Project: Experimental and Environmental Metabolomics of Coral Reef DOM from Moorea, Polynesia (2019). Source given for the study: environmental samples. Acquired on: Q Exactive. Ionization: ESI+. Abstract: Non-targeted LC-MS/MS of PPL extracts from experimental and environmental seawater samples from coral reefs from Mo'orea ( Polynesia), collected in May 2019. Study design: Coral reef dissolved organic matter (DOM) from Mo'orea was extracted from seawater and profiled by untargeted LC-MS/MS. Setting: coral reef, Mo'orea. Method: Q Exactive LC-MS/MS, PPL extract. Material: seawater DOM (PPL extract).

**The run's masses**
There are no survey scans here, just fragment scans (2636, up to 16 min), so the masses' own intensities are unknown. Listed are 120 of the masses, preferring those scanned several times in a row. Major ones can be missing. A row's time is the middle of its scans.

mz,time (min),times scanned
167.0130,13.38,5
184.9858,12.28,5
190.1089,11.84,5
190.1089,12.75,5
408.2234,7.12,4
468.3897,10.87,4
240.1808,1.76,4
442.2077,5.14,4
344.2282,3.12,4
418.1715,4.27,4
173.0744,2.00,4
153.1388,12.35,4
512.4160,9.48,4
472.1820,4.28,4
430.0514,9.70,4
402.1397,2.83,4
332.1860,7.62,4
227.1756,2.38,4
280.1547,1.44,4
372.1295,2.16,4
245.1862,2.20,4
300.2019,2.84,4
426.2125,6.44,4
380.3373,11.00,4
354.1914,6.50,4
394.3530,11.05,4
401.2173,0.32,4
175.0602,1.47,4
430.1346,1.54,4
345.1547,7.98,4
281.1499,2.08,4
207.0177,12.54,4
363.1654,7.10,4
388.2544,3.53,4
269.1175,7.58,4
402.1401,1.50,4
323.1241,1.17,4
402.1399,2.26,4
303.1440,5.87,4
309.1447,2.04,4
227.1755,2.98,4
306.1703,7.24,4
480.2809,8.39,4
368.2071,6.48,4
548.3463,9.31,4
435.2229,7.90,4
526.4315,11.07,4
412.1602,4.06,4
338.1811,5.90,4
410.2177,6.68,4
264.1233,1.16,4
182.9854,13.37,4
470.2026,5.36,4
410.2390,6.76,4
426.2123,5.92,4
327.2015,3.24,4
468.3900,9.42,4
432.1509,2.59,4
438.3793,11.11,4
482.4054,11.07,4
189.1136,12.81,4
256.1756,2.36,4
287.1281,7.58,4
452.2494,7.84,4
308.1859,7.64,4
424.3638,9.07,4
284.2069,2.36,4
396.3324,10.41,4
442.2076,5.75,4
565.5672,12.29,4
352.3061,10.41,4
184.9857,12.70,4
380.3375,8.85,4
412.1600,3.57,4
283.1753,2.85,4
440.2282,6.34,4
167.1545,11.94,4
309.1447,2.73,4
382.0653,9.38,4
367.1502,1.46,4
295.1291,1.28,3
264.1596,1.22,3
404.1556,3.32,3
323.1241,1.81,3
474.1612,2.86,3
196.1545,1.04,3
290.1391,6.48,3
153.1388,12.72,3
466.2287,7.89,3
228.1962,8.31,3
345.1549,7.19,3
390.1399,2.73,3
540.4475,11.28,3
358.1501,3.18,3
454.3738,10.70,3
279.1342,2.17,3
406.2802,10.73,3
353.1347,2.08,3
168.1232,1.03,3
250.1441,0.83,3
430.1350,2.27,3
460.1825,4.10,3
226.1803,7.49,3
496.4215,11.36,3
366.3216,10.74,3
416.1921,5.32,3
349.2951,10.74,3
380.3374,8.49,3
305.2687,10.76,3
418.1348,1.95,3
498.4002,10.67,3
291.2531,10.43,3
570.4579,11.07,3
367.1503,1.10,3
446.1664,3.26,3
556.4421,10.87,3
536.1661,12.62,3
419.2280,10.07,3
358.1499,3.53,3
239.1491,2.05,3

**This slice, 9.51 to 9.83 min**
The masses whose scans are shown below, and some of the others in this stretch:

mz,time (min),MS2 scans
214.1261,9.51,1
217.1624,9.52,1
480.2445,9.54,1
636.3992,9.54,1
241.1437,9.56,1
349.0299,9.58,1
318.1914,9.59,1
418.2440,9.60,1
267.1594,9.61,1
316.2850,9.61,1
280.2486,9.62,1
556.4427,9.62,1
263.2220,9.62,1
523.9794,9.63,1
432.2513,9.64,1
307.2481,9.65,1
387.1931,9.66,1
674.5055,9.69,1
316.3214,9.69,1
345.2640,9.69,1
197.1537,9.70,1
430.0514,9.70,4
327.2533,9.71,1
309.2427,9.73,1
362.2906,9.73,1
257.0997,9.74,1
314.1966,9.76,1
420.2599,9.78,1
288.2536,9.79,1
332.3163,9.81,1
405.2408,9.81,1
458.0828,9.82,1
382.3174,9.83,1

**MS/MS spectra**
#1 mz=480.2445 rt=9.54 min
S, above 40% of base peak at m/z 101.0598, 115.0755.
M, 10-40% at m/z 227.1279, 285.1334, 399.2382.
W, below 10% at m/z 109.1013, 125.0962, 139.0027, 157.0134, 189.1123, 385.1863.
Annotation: Ion C21H38NO11+, likely [M+NH4]+ of C21H34O11; structure open. Estimated probability 0.70.
Peak formulas, by exact mass:
  m/z 385.1863 C19H29O8+
  m/z 285.1334 C14H21O6+
  m/z 227.1279 C12H19O4+
  m/z 189.1123 C9H17O4+
  m/z 157.0134 C6H5O5+
  m/z 125.0962 C8H13O+
  m/z 115.0755 C6H11O2+
  m/z 109.1013 C8H13+
  m/z 101.0598 C5H9O2+

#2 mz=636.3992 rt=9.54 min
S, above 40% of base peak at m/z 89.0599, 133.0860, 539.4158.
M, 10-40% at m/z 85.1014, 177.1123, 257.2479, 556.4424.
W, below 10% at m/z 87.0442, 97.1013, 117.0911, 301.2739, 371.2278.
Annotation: Likely CCCCCCCCCCCCOCCOCCOCCOCCOCCOCCOCCOCCOS(=O)(=O)O or a close isomer (C28H58O12S, [M+NH4]+). Estimated probability 0.72. Class: Organic sulfuric acids and derivatives.
Peak formulas, by exact mass:
  m/z 539.4158 C28H59O9+ (H3NO3S lost)
  m/z 371.2278 C16H35O9+
  m/z 301.2739 C18H37O3+
  m/z 257.2479 C16H33O2+
  m/z 177.1123 C8H17O4+
  m/z 133.0860 C6H13O3+
  m/z 117.0911 C6H13O2+
  m/z 97.1013 C7H13+
  m/z 89.0599 C4H9O2+
  m/z 87.0442 C4H7O2+
  m/z 85.1014 C6H13+

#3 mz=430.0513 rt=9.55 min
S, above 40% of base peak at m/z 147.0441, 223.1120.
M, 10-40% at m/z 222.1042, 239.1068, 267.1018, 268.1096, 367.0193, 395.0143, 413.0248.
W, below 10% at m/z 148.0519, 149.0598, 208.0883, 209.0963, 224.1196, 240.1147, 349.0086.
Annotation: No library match. Formula: undetermined. Neutral losses: NH3 to 413.0248, H2O + NH3 to 395.0143.

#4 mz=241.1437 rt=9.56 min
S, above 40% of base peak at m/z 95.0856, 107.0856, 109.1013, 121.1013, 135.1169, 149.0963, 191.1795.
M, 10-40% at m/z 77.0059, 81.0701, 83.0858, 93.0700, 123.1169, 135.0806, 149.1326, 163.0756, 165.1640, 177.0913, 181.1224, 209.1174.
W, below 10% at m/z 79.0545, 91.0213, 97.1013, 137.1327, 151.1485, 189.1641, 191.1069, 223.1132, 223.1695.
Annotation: Ion C13H21O4+, likely [M+H]+ of C13H20O4; structure open. Estimated probability 0.91.
Peak formulas, by exact mass:
  m/z 209.1174 C12H17O3+ (CH4O lost)
  m/z 191.1069 C12H15O2+
  m/z 181.1224 C11H17O2+ (C2H4O2 lost)
  m/z 177.0913 C11H13O2+
  m/z 163.0756 C10H11O2+
  m/z 151.1485 C11H19+ (C2H2O4 lost)
  m/z 149.1326 C11H17+ (C2H4O4 lost)
  m/z 149.0963 C10H13O+ (C3H8O3 lost)
  m/z 137.1327 C10H17+
  m/z 135.1169 C10H15+
  m/z 135.0806 C9H11O+
  m/z 123.1169 C9H15+
  m/z 121.1013 C9H13+
  m/z 109.1013 C8H13+
  m/z 107.0856 C8H11+
  m/z 97.1013 C7H13+
  m/z 95.0856 C7H11+
  m/z 93.0700 C7H9+
  m/z 83.0858 C6H11+
  m/z 81.0701 C6H9+
  m/z 79.0545 C6H7+

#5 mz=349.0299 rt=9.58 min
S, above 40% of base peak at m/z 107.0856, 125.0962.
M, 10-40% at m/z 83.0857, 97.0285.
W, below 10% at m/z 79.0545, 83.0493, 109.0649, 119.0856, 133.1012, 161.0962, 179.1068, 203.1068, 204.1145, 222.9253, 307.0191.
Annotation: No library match. Formula candidates: C14H14BrN4O2+ 0.38. Low-mass fragments fit 133.1012 C10H13+, 125.0962 C8H13O+, 107.0856 C8H11+, 97.0285 C5H5O2+, 83.0857 C6H11+, 83.0493 C5H7O+, 79.0545 C6H7+.

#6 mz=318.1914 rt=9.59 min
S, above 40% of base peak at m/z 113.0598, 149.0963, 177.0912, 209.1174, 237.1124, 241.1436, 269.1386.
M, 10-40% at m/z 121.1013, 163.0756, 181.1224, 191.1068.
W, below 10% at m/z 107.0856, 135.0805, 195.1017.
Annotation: Ion C15H28NO6+, likely [M+NH4]+ of C15H24O6; structure open. Estimated probability 1.00.
Peak formulas, by exact mass:
  m/z 269.1386 C14H21O5+
  m/z 241.1436 C13H21O4+ (C2H7NO2 lost)
  m/z 237.1124 C13H17O4+
  m/z 209.1174 C12H17O3+
  m/z 191.1068 C12H15O2+
  m/z 181.1224 C11H17O2+
  m/z 163.0756 C10H11O2+
  m/z 149.0963 C10H13O+
  m/z 135.0805 C9H11O+
  m/z 121.1013 C9H13+
  m/z 113.0598 C6H9O2+
  m/z 107.0856 C8H11+

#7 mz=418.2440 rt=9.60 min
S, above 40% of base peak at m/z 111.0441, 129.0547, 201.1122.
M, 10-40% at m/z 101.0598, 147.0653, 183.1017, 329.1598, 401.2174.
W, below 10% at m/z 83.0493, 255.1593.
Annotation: C20H32O8, [M+NH4]+: (AA-BD)2 cylic or an isomer (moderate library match). O=C1CCCCC(=O)OCCCCOC(=O)CCCCC(=O)OCCCCO1.
Peak formulas, by exact mass:
  m/z 401.2174 C20H33O8+ (NH3 lost)
  m/z 255.1593 C14H23O4+
  m/z 201.1122 C10H17O4+
  m/z 183.1017 C10H15O3+
  m/z 147.0653 C6H11O4+
  m/z 129.0547 C6H9O3+
  m/z 111.0441 C6H7O2+
  m/z 101.0598 C5H9O2+
  m/z 83.0493 C5H7O+

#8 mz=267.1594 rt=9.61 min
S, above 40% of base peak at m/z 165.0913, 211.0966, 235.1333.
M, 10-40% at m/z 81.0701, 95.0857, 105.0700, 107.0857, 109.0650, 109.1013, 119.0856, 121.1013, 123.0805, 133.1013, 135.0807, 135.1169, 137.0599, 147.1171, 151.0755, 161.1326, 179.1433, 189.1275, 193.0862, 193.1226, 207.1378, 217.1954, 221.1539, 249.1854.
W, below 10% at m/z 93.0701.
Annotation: Ion formula C15H23O4+; adduct and structure open. Estimated probability 1.00.
Peak formulas, by exact mass:
  m/z 235.1333 C14H19O3+ (CH4O lost)
  m/z 221.1539 C14H21O2+ (CH2O2 lost)
  m/z 211.0966 C11H15O4+ (C4H8 lost)
  m/z 207.1378 C13H19O2+ (C2H4O2 lost)
  m/z 193.1226 C12H17O2+ (C3H6O2 lost)
  m/z 193.0862 C11H13O3+ (C4H10O lost)
  m/z 189.1275 C13H17O+ (C2H6O3 lost)
  m/z 179.1433 C12H19O+ (C3H4O3 lost)
  m/z 165.0913 C10H13O2+
  m/z 161.1326 C12H17+
  m/z 151.0755 C9H11O2+
  m/z 147.1171 C11H15+
  m/z 137.0599 C8H9O2+
  m/z 135.1169 C10H15+
  m/z 135.0807 C9H11O+
  m/z 133.1013 C10H13+
  m/z 123.0805 C8H11O+
  m/z 121.1013 C9H13+
  m/z 119.0856 C9H11+
  m/z 109.1013 C8H13+
  m/z 109.0650 C7H9O+
  m/z 107.0857 C8H11+
  m/z 105.0700 C8H9+
  m/z 95.0857 C7H11+
  m/z 93.0701 C7H9+
  m/z 81.0701 C6H9+

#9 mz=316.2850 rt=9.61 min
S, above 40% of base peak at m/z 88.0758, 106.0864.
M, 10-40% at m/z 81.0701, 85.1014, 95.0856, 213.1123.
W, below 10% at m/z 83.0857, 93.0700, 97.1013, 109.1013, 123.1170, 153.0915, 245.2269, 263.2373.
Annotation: Ion formula C18H38NO3+; adduct and structure open. Estimated probability 1.00.
Peak formulas, by exact mass:
  m/z 263.2373 C18H31O+ (2 H2O + NH3 lost)
  m/z 245.2269 C18H29+
  m/z 153.0915 C9H13O2+
  m/z 123.1170 C9H15+
  m/z 109.1013 C8H13+
  m/z 97.1013 C7H13+
  m/z 95.0856 C7H11+
  m/z 93.0700 C7H9+
  m/z 85.1014 C6H13+
  m/z 83.0857 C6H11+
  m/z 81.0701 C6H9+

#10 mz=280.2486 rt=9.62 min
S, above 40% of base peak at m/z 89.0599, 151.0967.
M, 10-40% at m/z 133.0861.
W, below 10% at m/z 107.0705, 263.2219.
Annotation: Ion C14H34NO4+, likely [M+NH4]+ of C14H30O4; structure open. Estimated probability 0.99. Class: Organooxygen compounds.
Peak formulas, by exact mass:
  m/z 263.2219 C14H31O4+ (NH3 lost)
  m/z 151.0967 C6H15O4+
  m/z 107.0705 C4H11O3+
Chance of each structure for C14H30O4 [M+NH4]+:
  2-[2-(2-octoxyethoxy)ethoxy]ethanol, CCCCCCCCOCCOCCOCCO: 43%
  not listed: 57%

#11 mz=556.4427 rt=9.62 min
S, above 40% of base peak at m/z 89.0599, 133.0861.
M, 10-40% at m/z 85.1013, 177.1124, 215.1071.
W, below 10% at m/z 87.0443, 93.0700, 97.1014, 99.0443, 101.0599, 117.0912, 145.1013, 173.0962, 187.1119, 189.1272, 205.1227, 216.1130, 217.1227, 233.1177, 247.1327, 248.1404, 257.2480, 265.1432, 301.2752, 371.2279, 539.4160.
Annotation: Tentatively Octaethylene glycol monododecyl ether, CCCCCCCCCCCCOCCOCCOCCOCCOCCOCCOCCOCCO or a related isomer (C28H58O9, [M+NH4]+). Estimated probability 0.67. Class: Organooxygen compounds.
Peak formulas, by exact mass:
  m/z 539.4160 C28H59O9+ (NH3 lost)
  m/z 371.2279 C16H35O9+
  m/z 301.2752 C18H37O3+
  m/z 265.1432 C15H21O4+
  m/z 257.2480 C16H33O2+
  m/z 247.1327 C15H19O3+
  m/z 233.1177 C14H17O3+
  m/z 217.1227 C14H17O2+
  m/z 215.1071 C14H15O2+
  m/z 205.1227 C13H17O2+
  m/z 189.1272 C13H17O+
  m/z 187.1119 C13H15O+
  m/z 177.1124 C8H17O4+
  m/z 173.0962 C12H13O+
  m/z 145.1013 C11H13+
  m/z 133.0861 C6H13O3+
  m/z 117.0912 C6H13O2+
  m/z 101.0599 C5H9O2+
  m/z 99.0443 C5H7O2+
  m/z 97.1014 C7H13+
  m/z 93.0700 C7H9+
  m/z 89.0599 C4H9O2+
  m/z 87.0443 C4H7O2+
  m/z 85.1013 C6H13+

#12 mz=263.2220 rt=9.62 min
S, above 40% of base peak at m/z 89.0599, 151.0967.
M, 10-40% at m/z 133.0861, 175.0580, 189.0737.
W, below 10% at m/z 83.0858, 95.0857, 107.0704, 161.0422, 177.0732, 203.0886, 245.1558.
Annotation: Appears at about the same time as scan 10, and the two masses fit one molecule, C14H30O4, as [M+NH4]+ there and [M+H]+ here. Tentatively 2-[2-(2-octoxyethoxy)ethoxy]ethanol, CCCCCCCCOCCOCCOCCO or a related isomer (C14H30O4, [M+H]+). Estimated probability 0.50. Class: Organooxygen compounds.
Peak formulas, by exact mass:
  m/z 151.0967 C6H15O4+
  m/z 107.0704 C4H11O3+
  m/z 95.0857 C7H11+
  m/z 83.0858 C6H11+
Chance of each structure for C14H30O4 [M+H]+:
  2-[2-(2-octoxyethoxy)ethoxy]ethanol, CCCCCCCCOCCOCCOCCO: 14%
  not listed: 86%

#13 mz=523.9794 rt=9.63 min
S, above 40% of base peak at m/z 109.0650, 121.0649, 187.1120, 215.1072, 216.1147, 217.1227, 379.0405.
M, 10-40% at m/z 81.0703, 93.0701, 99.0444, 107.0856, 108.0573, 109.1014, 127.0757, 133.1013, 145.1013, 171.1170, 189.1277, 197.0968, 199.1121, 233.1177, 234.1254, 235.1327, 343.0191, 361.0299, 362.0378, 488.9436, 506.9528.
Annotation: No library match. Formula candidates: C16H19BrN3O8S2+ 0.69. Under C16H19BrN3O8S2+: fragments: 506.9528 C16H16BrN2O8S2+, 488.9436 C16H14BrN2O7S2+, 362.0378 C13H16NO7S2+, 343.0191 C14H16BrO5+, 235.1327 C14H19O3+, 233.1177 C14H17O3+, 217.1227 C14H17O2+, 215.1072 C14H15O2+, 199.1121 C14H15O+, 197.0968 C14H13O+, 189.1277 C13H17O+, 187.1120 C13H15O+, 171.1170 C13H15+, 145.1013 C11H13+, 133.1013 C10H13+, 127.0757 C7H11O2+, 121.0649 C8H9O+, 109.1014 C8H13+, 109.0650 C7H9O+, 107.0856 C8H11+, 99.0444 C5H7O2+, 93.0701 C7H9+, 81.0703 C6H9+. Neutral losses: NH3 to 506.9528, H2O + NH3 to 488.9436.

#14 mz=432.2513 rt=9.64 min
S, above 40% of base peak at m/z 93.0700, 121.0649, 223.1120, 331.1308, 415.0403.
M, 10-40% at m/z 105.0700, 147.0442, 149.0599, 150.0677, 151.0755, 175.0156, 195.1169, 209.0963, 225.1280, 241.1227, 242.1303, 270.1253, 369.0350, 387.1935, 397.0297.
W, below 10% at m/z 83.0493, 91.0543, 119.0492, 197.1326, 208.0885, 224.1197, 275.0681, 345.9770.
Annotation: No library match. Formula candidates: C21H39NO6P+ 0.17. Neutral losses: C2H7N to 387.1935. Low-mass fragments fit 121.0649 C8H9O+, 105.0700 C8H9+, 93.0700 C7H9+, 91.0543 C7H7+, 83.0493 C5H7O+.

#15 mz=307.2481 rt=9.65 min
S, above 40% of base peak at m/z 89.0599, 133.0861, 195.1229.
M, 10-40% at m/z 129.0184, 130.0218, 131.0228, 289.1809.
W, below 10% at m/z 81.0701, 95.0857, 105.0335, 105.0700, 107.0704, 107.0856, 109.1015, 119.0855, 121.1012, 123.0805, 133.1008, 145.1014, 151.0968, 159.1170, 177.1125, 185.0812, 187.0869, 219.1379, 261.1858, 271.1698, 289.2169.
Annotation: Ion C16H35O5+, likely [M+H]+ of C16H34O5; structure open. Estimated probability 0.96. Class: Organooxygen compounds.
Peak formulas, by exact mass:
  m/z 195.1229 C8H19O5+
  m/z 177.1125 C8H17O4+
  m/z 159.1170 C12H15+
  m/z 151.0968 C6H15O4+
  m/z 145.1014 C11H13+
  m/z 133.1008 C10H13+
  m/z 133.0861 C6H13O3+
  m/z 123.0805 C8H11O+
  m/z 121.1012 C9H13+
  m/z 119.0855 C9H11+
  m/z 109.1015 C8H13+
  m/z 107.0856 C8H11+
  m/z 107.0704 C4H11O3+
  m/z 105.0700 C8H9+
  m/z 95.0857 C7H11+
  m/z 89.0599 C4H9O2+
  m/z 81.0701 C6H9+
Chance of each structure for C16H34O5 [M+H]+:
  CCCCCCCCOCCOCCOCCOCCO: 28%
  not listed: 72%

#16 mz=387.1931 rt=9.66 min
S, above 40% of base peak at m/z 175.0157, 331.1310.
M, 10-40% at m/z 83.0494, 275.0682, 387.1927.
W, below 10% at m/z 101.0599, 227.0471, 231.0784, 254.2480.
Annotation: Tentative composition C21H27N2O5+.

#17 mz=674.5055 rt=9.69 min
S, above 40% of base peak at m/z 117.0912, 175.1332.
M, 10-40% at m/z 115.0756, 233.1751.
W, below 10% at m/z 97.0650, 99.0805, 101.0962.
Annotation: Likely PPG (11), CC(O)COC(C)COC(C)COC(C)COC(C)COC(C)COC(C)COC(C)COC(C)COC(C)COC(C)CO (C33H68O12, [M+NH4]+). Estimated probability 0.71. Class: Organooxygen compounds.
Peak formulas, by exact mass:
  m/z 233.1751 C12H25O4+
  m/z 175.1332 C9H19O3+
  m/z 117.0912 C6H13O2+
  m/z 115.0756 C6H11O2+
  m/z 101.0962 C6H13O+
  m/z 99.0805 C6H11O+
  m/z 97.0650 C6H9O+
Chance of each structure for C33H68O12 [M+NH4]+:
  PPG (11), CC(O)COC(C)COC(C)COC(C)COC(C)COC(C)COC(C)COC(C)COC(C)COC(C)COC(C)CO: 71%
  not listed: 29%

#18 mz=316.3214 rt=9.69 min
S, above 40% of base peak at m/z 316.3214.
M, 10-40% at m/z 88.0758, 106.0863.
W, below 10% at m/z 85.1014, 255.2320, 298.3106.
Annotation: Ion formula C19H42NO2+; adduct and structure open. Estimated probability 1.00.
Peak formulas, by exact mass:
  m/z 316.3214 precursor
  m/z 298.3106 C19H40NO+ (H2O lost)
  m/z 85.1014 C6H13+

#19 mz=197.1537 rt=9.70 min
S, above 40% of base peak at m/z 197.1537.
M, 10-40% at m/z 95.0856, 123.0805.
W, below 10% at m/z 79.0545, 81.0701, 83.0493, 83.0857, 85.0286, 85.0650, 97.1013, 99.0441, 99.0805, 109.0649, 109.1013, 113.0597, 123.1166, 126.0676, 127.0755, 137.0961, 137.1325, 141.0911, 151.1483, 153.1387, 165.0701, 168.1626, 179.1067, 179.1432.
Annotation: Ion formula C12H21O2+; adduct and structure open. Estimated probability 1.00.
Peak formulas, by exact mass:
  m/z 197.1537 precursor
  m/z 179.1432 C12H19O+ (H2O lost)
  m/z 151.1483 C11H19+ (CH2O2 lost)
  m/z 141.0911 C8H13O2+ (C4H8 lost)
  m/z 137.1325 C10H17+ (C2H4O2 lost)
  m/z 137.0961 C9H13O+ (C3H8O lost)
  m/z 127.0755 C7H11O2+ (C5H10 lost)
  m/z 123.1166 C9H15+ (C3H6O2 lost)
  m/z 123.0805 C8H11O+ (C4H10O lost)
  m/z 113.0597 C6H9O2+ (C6H12 lost)
  m/z 109.1013 C8H13+ (C4H8O2 lost)
  m/z 109.0649 C7H9O+ (C5H12O lost)
  m/z 99.0805 C6H11O+ (C6H10O lost)
  m/z 99.0441 C5H7O2+ (C7H14 lost)
  m/z 97.1013 C7H13+
  m/z 95.0856 C7H11+
  m/z 85.0650 C5H9O+
  m/z 85.0286 C4H5O2+
  m/z 83.0857 C6H11+
  m/z 83.0493 C5H7O+
  m/z 81.0701 C6H9+
  m/z 79.0545 C6H7+

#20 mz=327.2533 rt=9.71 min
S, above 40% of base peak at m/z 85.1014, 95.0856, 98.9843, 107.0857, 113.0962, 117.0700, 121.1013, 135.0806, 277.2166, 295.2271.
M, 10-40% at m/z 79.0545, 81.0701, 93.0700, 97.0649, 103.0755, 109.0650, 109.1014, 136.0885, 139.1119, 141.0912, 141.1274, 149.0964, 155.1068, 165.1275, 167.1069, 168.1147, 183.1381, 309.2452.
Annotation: Ion C19H35O4+, likely [M+H]+ of C19H34O4; structure open. Estimated probability 0.85.
Peak formulas, by exact mass:
  m/z 295.2271 C18H31O3+ (CH4O lost)
  m/z 277.2166 C18H29O2+
  m/z 183.1381 C11H19O2+
  m/z 167.1069 C10H15O2+
  m/z 165.1275 C11H17O+
  m/z 155.1068 C9H15O2+
  m/z 149.0964 C10H13O+
  m/z 141.1274 C9H17O+
  m/z 141.0912 C8H13O2+
  m/z 139.1119 C9H15O+
  m/z 136.0885 C9H12O+•
  m/z 135.0806 C9H11O+
  m/z 121.1013 C9H13+
  m/z 117.0700 C9H9+
  m/z 113.0962 C7H13O+
  m/z 109.1014 C8H13+
  m/z 109.0650 C7H9O+
  m/z 107.0857 C8H11+
  m/z 103.0755 C5H11O2+
  m/z 97.0649 C6H9O+
  m/z 95.0856 C7H11+
  m/z 93.0700 C7H9+
  m/z 85.1014 C6H13+
  m/z 81.0701 C6H9+
  m/z 79.0545 C6H7+

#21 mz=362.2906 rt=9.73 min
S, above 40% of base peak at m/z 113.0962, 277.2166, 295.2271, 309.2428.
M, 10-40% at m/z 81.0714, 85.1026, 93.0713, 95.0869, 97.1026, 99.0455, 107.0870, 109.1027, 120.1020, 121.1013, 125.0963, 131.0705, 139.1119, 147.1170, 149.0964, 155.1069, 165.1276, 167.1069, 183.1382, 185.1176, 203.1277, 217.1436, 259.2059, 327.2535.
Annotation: Tentatively the lipid FA 18:1;O3 methyl ester (C19H36O5, [M+NH4]+). Estimated probability 0.56.
Peak formulas, by exact mass:
  m/z 327.2535 C19H35O4+ (H2O + NH3 lost)
  m/z 309.2428 C19H33O3+ (2 H2O + NH3 lost)
  m/z 295.2271 C18H31O3+
  m/z 277.2166 C18H29O2+
  m/z 259.2059 C18H27O+
  m/z 217.1436 C11H21O4+
  m/z 203.1277 C10H19O4+
  m/z 185.1176 C10H17O3+
  m/z 183.1382 C11H19O2+
  m/z 167.1069 C10H15O2+
  m/z 165.1276 C11H17O+
  m/z 155.1069 C9H15O2+
  m/z 149.0964 C10H13O+
  m/z 147.1170 C11H15+
  m/z 139.1119 C9H15O+
  m/z 131.0705 C6H11O3+
  m/z 125.0963 C8H13O+
  m/z 121.1013 C9H13+
  m/z 113.0962 C7H13O+

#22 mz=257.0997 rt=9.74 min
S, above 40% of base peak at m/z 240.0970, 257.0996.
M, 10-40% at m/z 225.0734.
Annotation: Ion C16H17OS+, likely [M+H]+ of C16H16OS; structure open. Estimated probability 0.90.
Peak formulas, by exact mass:
  m/z 257.0996 precursor
  m/z 240.0970 C16H16S+•
  m/z 225.0734 C15H13S+ (CH4O lost)
Chance of each structure for C16H16OS [M+H]+:
  3-ethyl-8-methyl-6H-benzo[c]thiochromene 5-oxide, CCc1ccc2c(c1)S(=O)Cc1cc(C)ccc1-2: 4%
  2,9,9-trimethylthioxanthene 10-oxide, Cc1ccc2c(c1)C(C)(C)c1ccccc1S2=O: 3%
  CCc1ccc2c(c1)S(=O)c1cc(CC)ccc1-2 (in silico): 3%
  not listed: 90%

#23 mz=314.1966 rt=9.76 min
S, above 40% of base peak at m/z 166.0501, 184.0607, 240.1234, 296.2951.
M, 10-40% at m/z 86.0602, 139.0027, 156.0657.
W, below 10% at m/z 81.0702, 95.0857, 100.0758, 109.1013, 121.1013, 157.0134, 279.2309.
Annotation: Ion formula C16H28NO5+; adduct and structure open. Estimated probability 0.96.
Peak formulas, by exact mass:
  m/z 240.1234 C12H18NO4+ (C4H10O lost)
  m/z 184.0607 C8H10NO4+
  m/z 166.0501 C8H8NO3+
  m/z 157.0134 C6H5O5+
  m/z 156.0657 C7H10NO3+
  m/z 121.1013 C9H13+
  m/z 109.1013 C8H13+
  m/z 100.0758 C5H10NO+
  m/z 95.0857 C7H11+
  m/z 86.0602 C4H8NO+
  m/z 81.0702 C6H9+

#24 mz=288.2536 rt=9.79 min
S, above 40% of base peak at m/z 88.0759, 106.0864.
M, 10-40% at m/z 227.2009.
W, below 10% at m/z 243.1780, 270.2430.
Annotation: Lauryl diethanolamide, CCCCCCCCCCCC(=O)N(CCO)CCO or a close isomer (C16H33NO3, [M+H]+). Estimated probability 0.99. Class: Fatty Acyls.
Peak formulas, by exact mass:
  m/z 270.2430 C16H32NO2+ (H2O lost)
  m/z 227.2009 C14H27O2+ (C2H7NO lost)
  m/z 106.0864 C4H12NO2+
  m/z 88.0759 C4H10NO+
Chance of each structure for C16H33NO3 [M+H]+:
  Lauryl diethanolamide, CCCCCCCCCCCC(=O)N(CCO)CCO: 10%
  not listed: 90%

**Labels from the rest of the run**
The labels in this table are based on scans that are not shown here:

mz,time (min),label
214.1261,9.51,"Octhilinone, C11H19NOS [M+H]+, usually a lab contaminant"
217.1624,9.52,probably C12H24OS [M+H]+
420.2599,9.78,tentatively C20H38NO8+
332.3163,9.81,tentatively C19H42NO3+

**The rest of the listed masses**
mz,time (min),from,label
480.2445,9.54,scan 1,probably C21H34O11 [M+NH4]+
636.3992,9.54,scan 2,"likely CCCCCCCCCCCCOCCOCCOCCOCCOCCOCCOCCOCCOS(=O)(=O)O or an isomer, C28H58O12S [M+NH4]+, usually a lab contaminant"
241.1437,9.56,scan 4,probably C13H20O4 [M+H]+
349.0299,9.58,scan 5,unknown
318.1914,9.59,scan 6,probably C15H24O6 [M+NH4]+
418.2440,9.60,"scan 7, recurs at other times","tentatively (AA-BD)2 cylic or an isomer, C20H32O8 [M+NH4]+, usually a lab contaminant (perhaps background, or a peak's tail)"
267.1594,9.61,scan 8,C15H23O4+
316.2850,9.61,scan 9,C18H38NO3+
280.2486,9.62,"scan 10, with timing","probably [M+NH4]+ of the molecule that gives 263.2220 (tentatively 2-[2-(2-octoxyethoxy)ethoxy]ethanol or an isomer), usually a lab contaminant"
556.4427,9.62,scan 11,"tentatively Octaethylene glycol monododecyl ether or an isomer, C28H58O9 [M+NH4]+, usually a lab contaminant"
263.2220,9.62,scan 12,"tentatively 2-[2-(2-octoxyethoxy)ethoxy]ethanol or an isomer, C14H30O4 [M+H]+, usually a lab contaminant"
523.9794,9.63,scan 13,unknown
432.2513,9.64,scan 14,unknown
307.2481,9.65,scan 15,probably C16H34O5 [M+H]+
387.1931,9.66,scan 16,tentatively C21H27N2O5+
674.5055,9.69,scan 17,"likely PPG (11), C33H68O12 [M+NH4]+, usually a lab contaminant"
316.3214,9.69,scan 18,C19H42NO2+
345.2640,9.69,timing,probably [M+H]+ of the molecule that gives 362.2906 (tentatively FA 18:1;O3 methyl ester)
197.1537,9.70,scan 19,C12H21O2+
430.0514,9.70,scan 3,unknown
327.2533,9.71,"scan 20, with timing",probably [M+H-H2O]+ of the molecule that gives 362.2906 (tentatively FA 18:1;O3 methyl ester)
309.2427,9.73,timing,probably [M+H-2H2O]+ of the molecule that gives 362.2906 (tentatively FA 18:1;O3 methyl ester)
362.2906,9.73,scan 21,"tentatively FA 18:1;O3 methyl ester, C19H36O5 [M+NH4]+"
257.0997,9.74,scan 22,probably C16H16OS [M+H]+
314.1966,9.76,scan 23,C16H28NO5+
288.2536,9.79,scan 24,"Lauryl diethanolamide or an isomer, C16H33NO3 [M+H]+, usually a lab contaminant"
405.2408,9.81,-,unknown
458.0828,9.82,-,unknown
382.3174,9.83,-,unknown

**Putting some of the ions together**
- At 9.62 min, 2 masses probably come from one molecule, tentatively 2-[2-(2-octoxyethoxy)ethoxy]ethanol or an isomer (C14H30O4), usually a lab contaminant: 263.2220 [M+H]+ and 280.2486 [M+NH4]+.
- At 9.73 min, 4 masses probably come from one molecule, tentatively FA 18:1;O3 methyl ester (C19H36O5): 362.2906 [M+NH4]+, 345.2640 [M+H]+, 327.2533 [M+H-H2O]+ and 309.2427 [M+H-2H2O]+.